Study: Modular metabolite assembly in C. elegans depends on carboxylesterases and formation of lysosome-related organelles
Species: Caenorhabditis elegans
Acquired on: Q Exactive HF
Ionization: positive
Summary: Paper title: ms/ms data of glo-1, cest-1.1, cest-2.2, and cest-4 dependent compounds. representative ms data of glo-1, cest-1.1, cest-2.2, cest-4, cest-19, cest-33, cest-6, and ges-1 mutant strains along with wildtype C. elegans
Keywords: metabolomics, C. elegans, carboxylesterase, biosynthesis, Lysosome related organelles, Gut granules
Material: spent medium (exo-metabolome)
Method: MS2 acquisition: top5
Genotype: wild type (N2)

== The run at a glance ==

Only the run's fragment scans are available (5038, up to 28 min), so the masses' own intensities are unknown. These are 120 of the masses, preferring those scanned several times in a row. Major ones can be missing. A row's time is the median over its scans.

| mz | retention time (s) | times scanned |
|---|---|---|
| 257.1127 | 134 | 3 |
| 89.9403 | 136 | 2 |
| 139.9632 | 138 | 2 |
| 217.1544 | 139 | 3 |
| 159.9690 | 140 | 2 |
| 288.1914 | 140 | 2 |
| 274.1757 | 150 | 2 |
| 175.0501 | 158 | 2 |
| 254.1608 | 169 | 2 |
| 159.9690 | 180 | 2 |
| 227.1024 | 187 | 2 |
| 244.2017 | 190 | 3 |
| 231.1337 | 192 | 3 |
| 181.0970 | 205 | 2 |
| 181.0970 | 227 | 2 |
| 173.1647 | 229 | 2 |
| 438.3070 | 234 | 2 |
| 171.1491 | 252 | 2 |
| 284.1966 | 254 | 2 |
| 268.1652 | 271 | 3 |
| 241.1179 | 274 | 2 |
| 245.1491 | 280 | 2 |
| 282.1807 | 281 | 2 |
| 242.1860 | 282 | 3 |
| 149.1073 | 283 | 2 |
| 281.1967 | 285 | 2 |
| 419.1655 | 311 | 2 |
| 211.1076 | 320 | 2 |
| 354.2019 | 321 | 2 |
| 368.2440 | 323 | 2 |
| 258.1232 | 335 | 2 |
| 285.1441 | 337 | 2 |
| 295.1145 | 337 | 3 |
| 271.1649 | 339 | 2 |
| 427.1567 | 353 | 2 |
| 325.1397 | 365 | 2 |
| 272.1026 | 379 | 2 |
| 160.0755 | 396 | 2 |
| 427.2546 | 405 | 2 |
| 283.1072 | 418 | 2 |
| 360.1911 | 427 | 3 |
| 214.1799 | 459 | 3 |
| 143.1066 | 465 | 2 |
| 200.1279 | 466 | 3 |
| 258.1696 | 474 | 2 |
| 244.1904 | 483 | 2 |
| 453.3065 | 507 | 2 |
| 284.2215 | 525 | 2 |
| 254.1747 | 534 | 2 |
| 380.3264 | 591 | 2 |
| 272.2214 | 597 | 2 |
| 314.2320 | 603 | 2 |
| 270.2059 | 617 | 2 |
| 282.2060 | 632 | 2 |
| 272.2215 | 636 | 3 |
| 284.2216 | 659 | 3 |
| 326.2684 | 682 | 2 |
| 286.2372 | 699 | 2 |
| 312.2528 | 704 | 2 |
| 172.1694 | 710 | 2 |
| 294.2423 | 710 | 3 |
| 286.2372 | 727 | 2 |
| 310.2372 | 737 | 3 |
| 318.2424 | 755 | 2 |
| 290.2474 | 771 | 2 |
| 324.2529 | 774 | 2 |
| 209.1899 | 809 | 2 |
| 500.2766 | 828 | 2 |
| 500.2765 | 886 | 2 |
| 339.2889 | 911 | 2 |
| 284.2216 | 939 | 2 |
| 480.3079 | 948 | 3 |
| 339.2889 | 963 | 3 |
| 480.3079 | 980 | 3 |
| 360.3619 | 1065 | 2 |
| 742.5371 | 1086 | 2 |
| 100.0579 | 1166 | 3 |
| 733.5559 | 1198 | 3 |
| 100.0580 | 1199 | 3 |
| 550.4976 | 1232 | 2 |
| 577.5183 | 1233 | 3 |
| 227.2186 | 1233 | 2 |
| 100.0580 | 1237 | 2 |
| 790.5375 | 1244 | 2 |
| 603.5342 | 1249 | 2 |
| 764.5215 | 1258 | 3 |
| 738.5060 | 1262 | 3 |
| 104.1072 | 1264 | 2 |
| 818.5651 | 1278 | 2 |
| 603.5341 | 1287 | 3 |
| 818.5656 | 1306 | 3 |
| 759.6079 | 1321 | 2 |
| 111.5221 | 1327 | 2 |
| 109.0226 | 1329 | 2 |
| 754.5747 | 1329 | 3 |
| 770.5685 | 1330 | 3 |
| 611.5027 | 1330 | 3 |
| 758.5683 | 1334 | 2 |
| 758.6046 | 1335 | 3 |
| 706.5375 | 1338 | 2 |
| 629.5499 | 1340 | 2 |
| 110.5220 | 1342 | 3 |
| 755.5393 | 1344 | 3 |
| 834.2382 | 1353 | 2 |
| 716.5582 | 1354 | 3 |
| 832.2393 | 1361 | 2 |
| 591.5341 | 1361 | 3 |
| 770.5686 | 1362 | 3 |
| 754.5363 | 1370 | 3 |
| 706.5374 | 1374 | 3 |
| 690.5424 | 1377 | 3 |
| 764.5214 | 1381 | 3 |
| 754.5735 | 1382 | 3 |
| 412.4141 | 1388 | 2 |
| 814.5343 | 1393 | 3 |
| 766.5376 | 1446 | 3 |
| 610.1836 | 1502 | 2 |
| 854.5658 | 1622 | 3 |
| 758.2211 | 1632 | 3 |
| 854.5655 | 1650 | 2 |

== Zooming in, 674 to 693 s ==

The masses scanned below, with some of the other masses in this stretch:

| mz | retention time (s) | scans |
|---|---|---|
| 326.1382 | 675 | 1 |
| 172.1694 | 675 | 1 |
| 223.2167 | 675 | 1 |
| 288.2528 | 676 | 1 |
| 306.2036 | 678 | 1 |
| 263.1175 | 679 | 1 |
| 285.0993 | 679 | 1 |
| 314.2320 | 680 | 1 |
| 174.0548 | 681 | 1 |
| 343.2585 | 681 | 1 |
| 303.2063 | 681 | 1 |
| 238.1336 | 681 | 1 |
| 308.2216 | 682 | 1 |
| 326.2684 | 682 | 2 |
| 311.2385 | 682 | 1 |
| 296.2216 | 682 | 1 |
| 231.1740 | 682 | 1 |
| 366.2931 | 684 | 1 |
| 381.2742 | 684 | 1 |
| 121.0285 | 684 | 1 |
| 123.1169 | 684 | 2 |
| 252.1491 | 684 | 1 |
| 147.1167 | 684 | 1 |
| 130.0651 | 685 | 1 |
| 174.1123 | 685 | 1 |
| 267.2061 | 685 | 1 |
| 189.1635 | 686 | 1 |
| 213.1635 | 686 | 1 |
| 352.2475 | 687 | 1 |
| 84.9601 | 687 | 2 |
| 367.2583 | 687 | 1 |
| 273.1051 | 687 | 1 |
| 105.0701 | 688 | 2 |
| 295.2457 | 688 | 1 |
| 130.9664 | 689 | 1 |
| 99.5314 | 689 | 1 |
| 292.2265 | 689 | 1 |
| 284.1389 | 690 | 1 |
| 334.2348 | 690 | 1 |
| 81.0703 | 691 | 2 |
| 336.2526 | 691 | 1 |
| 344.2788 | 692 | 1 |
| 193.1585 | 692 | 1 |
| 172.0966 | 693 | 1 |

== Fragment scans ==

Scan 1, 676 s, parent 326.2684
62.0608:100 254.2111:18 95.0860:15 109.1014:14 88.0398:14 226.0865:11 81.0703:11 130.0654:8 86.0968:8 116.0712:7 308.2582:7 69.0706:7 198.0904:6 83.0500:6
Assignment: A weak lead: NAE 17:2;O, C19H35NO3, [M+H]+. (p = 0.51).
Peak assignments:
m/z 62.0608 C2H8NO+
m/z 69.0706 C5H9+
m/z 81.0703 C6H9+
m/z 83.0500 C5H7O+
m/z 86.0968 C5H12N+
m/z 88.0398 C3H6NO2+
m/z 95.0860 C7H11+
m/z 109.1014 C8H13+
m/z 116.0712 C5H10NO2+
m/z 130.0654 C9H8N+

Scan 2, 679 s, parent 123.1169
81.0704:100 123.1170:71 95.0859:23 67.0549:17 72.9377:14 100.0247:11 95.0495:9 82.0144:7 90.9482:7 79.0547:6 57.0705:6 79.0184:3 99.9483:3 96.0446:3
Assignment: The ion is C9H15+. (p = 1.00).
Peak assignments:
m/z 57.0705 C4H9+ (loss of C5H6)
m/z 67.0549 C5H7+ (loss of C4H8)
m/z 79.0547 C6H7+ (loss of C3H8)
m/z 81.0704 C6H9+ (loss of C3H6)
m/z 95.0859 C7H11+ (loss of C2H4)
m/z 123.1170 C9H15+ (precursor)

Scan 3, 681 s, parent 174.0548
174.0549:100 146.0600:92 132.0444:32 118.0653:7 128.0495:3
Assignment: The ion is C10H8NO2+. (p = 1.00). Likely class: Indoles and derivatives.
Peak assignments:
m/z 118.0653 C8H8N+ (loss of C2O2)
m/z 132.0444 C8H6NO+ (loss of C2H2O)
m/z 146.0600 C9H8NO+ (loss of CO)
m/z 174.0549 C10H8NO2+ (precursor)

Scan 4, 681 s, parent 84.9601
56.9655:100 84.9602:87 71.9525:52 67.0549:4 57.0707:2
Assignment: Likely inorganic or metal-containing ion. (p = 0.80)

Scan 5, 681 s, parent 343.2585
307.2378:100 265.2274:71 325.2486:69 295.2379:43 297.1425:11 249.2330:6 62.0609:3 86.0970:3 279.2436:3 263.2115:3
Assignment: Ion formula probably C18H35N2O4+. (p = 0.68).
Peak assignments:
m/z 249.2330 C16H29N2+ (loss of C2H6O4)
m/z 265.2274 C16H29N2O+ (loss of C2H6O3)
m/z 295.2379 C17H31N2O2+ (loss of CH4O2)
m/z 325.2486 C18H33N2O3+ (loss of H2O)

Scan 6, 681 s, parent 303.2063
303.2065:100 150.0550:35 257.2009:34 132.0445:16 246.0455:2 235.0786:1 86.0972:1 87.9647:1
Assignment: The ion is C18H27N2O2+. (p = 0.95).
Peak assignments:
m/z 132.0445 C8H6NO+ (loss of C10H21NO)
m/z 150.0550 C8H8NO2+ (loss of C10H19N)
m/z 303.2065 C18H27N2O2+ (precursor)

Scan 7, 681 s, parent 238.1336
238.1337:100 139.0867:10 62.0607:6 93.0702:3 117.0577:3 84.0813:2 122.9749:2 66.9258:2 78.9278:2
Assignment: Low-mass fragments fit 93.0702 C7H9+, 84.0813 C5H10N+, 62.0607 C2H8NO+. Often a marker: 84.0813 (lysine or pipecolate immonium); isomers are possible.

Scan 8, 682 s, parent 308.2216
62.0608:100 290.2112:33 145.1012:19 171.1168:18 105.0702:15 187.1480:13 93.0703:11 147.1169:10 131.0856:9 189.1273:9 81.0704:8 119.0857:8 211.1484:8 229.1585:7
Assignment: The ion is C18H30NO3+. (p = 1.00).
Peak assignments:
m/z 62.0608 C2H8NO+
m/z 81.0704 C6H9+
m/z 93.0703 C7H9+
m/z 105.0702 C8H9+
m/z 119.0857 C9H11+ (loss of C9H19NO3)
m/z 131.0856 C10H11+ (loss of C8H19NO3)
m/z 145.1012 C11H13+ (loss of C7H17NO3)
m/z 147.1169 C11H15+ (loss of C7H15NO3)
m/z 187.1480 C14H19+ (loss of C4H11NO3)
m/z 189.1273 C13H17O+ (loss of C5H13NO2)
m/z 211.1484 C16H19+
m/z 229.1585 C16H21O+

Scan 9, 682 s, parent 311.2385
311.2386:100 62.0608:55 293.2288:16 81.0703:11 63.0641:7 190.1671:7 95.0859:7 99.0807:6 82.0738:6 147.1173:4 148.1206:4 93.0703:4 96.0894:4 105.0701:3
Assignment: Mass differences fit H2O to 293.2288. Low-mass fragments fit 147.1173 C11H15+, 105.0701 C8H9+, 99.0807 C6H11O+, 95.0859 C7H11+, 93.0703 C7H9+, 81.0703 C6H9+.

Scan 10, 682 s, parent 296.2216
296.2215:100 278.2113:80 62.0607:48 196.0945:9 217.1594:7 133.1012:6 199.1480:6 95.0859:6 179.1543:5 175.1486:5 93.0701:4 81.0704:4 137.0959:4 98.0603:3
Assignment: The ion is C17H30NO3+.

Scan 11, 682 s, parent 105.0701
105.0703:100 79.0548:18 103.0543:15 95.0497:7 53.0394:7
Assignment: The ion is C8H9+. (p = 1.00).
Peak assignments:
m/z 53.0394 C4H5+ (loss of C4H4)
m/z 79.0548 C6H7+ (loss of C2H2)
m/z 105.0703 C8H9+ (precursor)

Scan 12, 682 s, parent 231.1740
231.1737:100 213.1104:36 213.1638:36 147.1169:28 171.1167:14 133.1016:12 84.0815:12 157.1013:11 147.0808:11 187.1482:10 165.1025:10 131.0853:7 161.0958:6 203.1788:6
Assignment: Mass differences fit H2O to 213.1638, CO to 203.1788. Low-mass fragments fit 157.1013 C12H13+, 147.1169 C11H15+, 133.1016 C10H13+.

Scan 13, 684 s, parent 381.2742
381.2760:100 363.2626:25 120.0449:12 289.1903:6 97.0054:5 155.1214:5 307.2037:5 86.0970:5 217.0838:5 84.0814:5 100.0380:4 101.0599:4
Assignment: Ion formula probably C21H37N2O4+. This ion alone may not settle the call.

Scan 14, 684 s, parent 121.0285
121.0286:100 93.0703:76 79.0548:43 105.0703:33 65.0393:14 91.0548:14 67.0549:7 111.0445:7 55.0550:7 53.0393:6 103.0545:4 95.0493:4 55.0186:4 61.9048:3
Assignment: The ion is C7H5O2+.

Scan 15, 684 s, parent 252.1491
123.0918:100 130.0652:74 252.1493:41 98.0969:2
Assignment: C16H18N3+; most likely C16H17N3 as [M+H]+. No structure assigned. (p = 0.99). Likely class: Indoles and derivatives.
Peak assignments:
m/z 123.0918 C7H11N2+ (loss of C9H7N)
m/z 130.0652 C9H8N+ (loss of C7H10N2)
m/z 252.1493 C16H18N3+ (precursor)

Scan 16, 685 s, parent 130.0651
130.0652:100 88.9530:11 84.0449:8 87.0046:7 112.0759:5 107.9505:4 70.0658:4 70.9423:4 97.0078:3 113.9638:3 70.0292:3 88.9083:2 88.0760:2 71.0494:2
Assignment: Ion formula probably C9H8N+. Possibly formed in the source.

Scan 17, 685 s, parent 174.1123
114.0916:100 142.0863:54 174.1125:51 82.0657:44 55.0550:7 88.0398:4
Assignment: Best formula C8H15NO3 as [M+H]+; not identified further.
Peak assignments:
m/z 55.0550 C4H7+ (loss of C4H9NO3)
m/z 82.0657 C5H8N+ (loss of C3H8O3)
m/z 88.0398 C3H6NO2+ (loss of C5H10O)
m/z 114.0916 C6H12NO+ (loss of C2H4O2)
m/z 142.0863 C7H12NO2+ (loss of CH4O)
m/z 174.1125 C8H16NO3+ (precursor)

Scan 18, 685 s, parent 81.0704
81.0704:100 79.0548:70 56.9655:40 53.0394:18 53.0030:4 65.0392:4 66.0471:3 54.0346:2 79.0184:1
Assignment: Mass differences fit C2H4 to 53.0394. Low-mass fragments fit 79.0548 C6H7+, 65.0392 C5H5+.

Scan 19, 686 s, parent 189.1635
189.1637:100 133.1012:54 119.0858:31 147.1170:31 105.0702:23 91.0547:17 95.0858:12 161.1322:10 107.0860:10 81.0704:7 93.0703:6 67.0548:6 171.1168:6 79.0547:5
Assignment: The ion is C14H21+. (p = 1.00).
Peak assignments:
m/z 67.0548 C5H7+ (loss of C9H14)
m/z 79.0547 C6H7+ (loss of C8H14)
m/z 81.0704 C6H9+ (loss of C8H12)
m/z 91.0547 C7H7+ (loss of C7H14)
m/z 93.0703 C7H9+ (loss of C7H12)
m/z 95.0858 C7H11+ (loss of C7H10)
m/z 105.0702 C8H9+ (loss of C6H12)
m/z 107.0860 C8H11+ (loss of C6H10)
m/z 119.0858 C9H11+ (loss of C5H10)
m/z 133.1012 C10H13+ (loss of C4H8)
m/z 147.1170 C11H15+ (loss of C3H6)
m/z 161.1322 C12H17+ (loss of C2H4)
m/z 189.1637 C14H21+ (precursor)

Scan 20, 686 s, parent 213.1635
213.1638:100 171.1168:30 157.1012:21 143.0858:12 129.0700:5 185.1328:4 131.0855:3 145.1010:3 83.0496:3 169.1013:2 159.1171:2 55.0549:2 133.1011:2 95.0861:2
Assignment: The ion is C16H21+. (p = 1.00).
Peak assignments:
m/z 55.0549 C4H7+ (loss of C12H14)
m/z 95.0861 C7H11+ (loss of C9H10)
m/z 129.0700 C10H9+ (loss of C6H12)
m/z 131.0855 C10H11+ (loss of C6H10)
m/z 133.1011 C10H13+ (loss of C6H8)
m/z 143.0858 C11H11+ (loss of C5H10)
m/z 145.1010 C11H13+ (loss of C5H8)
m/z 157.1012 C12H13+ (loss of C4H8)
m/z 159.1171 C12H15+ (loss of C4H6)
m/z 169.1013 C13H13+ (loss of C3H8)
m/z 171.1168 C13H15+ (loss of C3H6)
m/z 185.1328 C14H17+ (loss of C2H4)
m/z 213.1638 C16H21+ (precursor)

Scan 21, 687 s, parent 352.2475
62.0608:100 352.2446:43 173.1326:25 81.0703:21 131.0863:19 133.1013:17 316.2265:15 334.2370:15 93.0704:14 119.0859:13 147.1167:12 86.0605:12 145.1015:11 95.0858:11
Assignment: The ion is C20H34NO4+. (p = 1.00).
Peak assignments:
m/z 62.0608 C2H8NO+
m/z 81.0703 C6H9+
m/z 86.0605 C4H8NO+
m/z 93.0704 C7H9+
m/z 95.0858 C7H11+
m/z 119.0859 C9H11+
m/z 131.0863 C10H11+
m/z 133.1013 C10H13+
m/z 145.1015 C11H13+
m/z 147.1167 C11H15+
m/z 173.1326 C13H17+ (loss of C7H17NO4)

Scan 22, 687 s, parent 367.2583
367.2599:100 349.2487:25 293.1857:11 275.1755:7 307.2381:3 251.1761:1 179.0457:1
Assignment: Tentatively CCCCCCC1CCC2(NC(=O)NC2=O)C1CCCCCCC(=O)O (C20H34N2O4, [M+H]+). (p = 0.57).
Peak assignments:
m/z 251.1761 C14H23N2O2+ (loss of C6H12O2)
m/z 307.2381 C18H31N2O2+ (loss of C2H4O2)
m/z 349.2487 C20H33N2O3+ (loss of H2O)
m/z 367.2599 C20H35N2O4+ (precursor)

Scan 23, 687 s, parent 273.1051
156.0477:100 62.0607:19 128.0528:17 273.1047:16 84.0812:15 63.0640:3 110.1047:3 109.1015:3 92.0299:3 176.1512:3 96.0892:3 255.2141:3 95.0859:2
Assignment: The ion is C15H17N2OS+. (p = 0.97).
Peak assignments:
m/z 62.0607 C2H8NO+
m/z 84.0812 C5H10N+ (loss of C10H7NOS)
m/z 128.0528 C6H10NS+ (loss of C9H7NO)
m/z 156.0477 C7H10NOS+ (loss of C8H7N)
m/z 273.1047 C15H17N2OS+ (precursor)

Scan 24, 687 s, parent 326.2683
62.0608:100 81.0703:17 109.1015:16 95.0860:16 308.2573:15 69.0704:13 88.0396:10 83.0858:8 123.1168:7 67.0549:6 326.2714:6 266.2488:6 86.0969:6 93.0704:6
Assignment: A weak lead: NAE 17:2;O, C19H35NO3, [M+H]+. (p = 0.53).
Peak assignments:
m/z 62.0608 C2H8NO+
m/z 67.0549 C5H7+
m/z 69.0704 C5H9+
m/z 81.0703 C6H9+
m/z 83.0858 C6H11+
m/z 86.0969 C5H12N+
m/z 88.0396 C3H6NO2+
m/z 93.0704 C7H9+
m/z 95.0860 C7H11+
m/z 109.1015 C8H13+
m/z 123.1168 C9H15+
m/z 266.2488 C17H32NO+ (loss of C2H4O2)
m/z 326.2714 C19H36NO3+ (precursor)

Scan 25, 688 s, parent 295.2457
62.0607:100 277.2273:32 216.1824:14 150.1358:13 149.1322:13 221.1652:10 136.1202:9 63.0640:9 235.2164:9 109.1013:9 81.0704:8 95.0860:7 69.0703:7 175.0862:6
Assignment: Ion formula probably C18H32NO2+. What was isolated is the M+1 isotope of that ion. (p = 0.54)

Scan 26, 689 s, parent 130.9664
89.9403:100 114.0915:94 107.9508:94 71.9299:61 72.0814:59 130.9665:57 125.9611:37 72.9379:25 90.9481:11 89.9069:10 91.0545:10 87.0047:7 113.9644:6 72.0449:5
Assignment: No annotation.

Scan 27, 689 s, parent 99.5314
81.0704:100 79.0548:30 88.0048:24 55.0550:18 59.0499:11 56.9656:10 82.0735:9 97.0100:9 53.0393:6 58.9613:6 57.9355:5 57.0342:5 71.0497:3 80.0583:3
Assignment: No annotation.

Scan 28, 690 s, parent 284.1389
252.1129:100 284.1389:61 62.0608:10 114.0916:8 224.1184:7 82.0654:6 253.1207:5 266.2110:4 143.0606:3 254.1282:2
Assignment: C16H18N3O2+; most likely C16H17N3O2 as [M+H]+. No structure assigned. (p = 0.86).
Peak assignments:
m/z 62.0608 C2H8NO+
m/z 82.0654 C5H8N+
m/z 114.0916 C6H12NO+ (loss of C10H6N2O)
m/z 224.1184 C14H14N3+ (loss of C2H4O2)
m/z 252.1129 C15H14N3O+ (loss of CH4O)
m/z 284.1389 C16H18N3O2+ (precursor)

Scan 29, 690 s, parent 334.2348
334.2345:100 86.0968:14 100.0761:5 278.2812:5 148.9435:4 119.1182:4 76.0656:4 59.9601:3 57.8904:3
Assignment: The ion is C18H33NNaO3+. This ion alone may not settle the call.

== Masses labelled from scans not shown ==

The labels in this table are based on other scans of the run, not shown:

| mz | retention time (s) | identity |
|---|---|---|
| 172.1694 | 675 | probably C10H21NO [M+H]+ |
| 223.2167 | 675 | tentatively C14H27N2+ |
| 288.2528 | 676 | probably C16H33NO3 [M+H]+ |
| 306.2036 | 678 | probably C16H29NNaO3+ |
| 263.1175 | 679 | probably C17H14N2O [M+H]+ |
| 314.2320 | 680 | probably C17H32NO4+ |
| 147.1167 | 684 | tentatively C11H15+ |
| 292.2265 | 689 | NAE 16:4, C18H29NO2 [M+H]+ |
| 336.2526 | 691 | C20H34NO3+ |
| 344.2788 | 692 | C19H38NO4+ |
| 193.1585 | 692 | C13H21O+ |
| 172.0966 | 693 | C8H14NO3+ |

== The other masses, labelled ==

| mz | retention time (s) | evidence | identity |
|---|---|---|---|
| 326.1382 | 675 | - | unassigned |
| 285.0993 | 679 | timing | probably [M+Na]+ of the molecule that gives 263.1175 (C17H14N2O) |
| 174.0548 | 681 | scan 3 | C10H8NO2+ |
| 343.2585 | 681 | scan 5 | tentatively C18H35N2O4+ |
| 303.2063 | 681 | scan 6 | C18H27N2O2+ |
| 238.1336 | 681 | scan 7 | unassigned |
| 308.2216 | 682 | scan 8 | C18H30NO3+ |
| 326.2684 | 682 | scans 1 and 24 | tentatively NAE 17:2;O, C19H35NO3 [M+H]+ |
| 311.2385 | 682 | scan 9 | unassigned |
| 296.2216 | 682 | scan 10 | probably C17H30NO3+ |
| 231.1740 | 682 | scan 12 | unassigned |
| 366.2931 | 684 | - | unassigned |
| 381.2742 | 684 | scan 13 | tentatively C21H37N2O4+ |
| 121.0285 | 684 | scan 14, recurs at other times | probably C7H5O2+ (perhaps background, or a peak's tail) |
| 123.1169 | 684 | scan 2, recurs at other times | C9H15+ (perhaps background, or a peak's tail) |
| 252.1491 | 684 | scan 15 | probably C16H17N3 [M+H]+ |
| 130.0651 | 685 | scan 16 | tentatively C9H8N+ |
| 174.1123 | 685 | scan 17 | probably C8H15NO3 [M+H]+ |
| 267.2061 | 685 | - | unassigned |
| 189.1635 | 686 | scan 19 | C14H21+ |
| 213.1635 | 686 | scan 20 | C16H21+ |
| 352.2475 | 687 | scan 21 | C20H34NO4+ |
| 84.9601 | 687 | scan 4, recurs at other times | probably an inorganic or metal-containing ion (perhaps background, or a peak's tail) |
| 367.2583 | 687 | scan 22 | tentatively CCCCCCC1CCC2(NC(=O)NC2=O)C1CCCCCCC(=O)O, C20H34N2O4 [M+H]+ |
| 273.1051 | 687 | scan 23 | C15H17N2OS+ |
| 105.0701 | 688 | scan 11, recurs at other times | C8H9+ (perhaps background, or a peak's tail) |
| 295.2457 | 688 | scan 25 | perhaps an isotope peak of C18H32NO2+ |
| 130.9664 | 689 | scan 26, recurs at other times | unassigned (perhaps background, or a peak's tail) |
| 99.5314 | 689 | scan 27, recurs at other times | unassigned (perhaps background, or a peak's tail) |
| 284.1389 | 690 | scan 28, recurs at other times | probably C16H17N3O2 [M+H]+ (perhaps background, or a peak's tail) |
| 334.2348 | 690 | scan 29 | probably C18H33NNaO3+ |
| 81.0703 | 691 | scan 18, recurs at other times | unassigned (perhaps background, or a peak's tail) |

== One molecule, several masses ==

- At 679 s, 2 masses probably come from one molecule, C17H14N2O: 263.1175 [M+H]+ and 285.0993 [M+Na]+.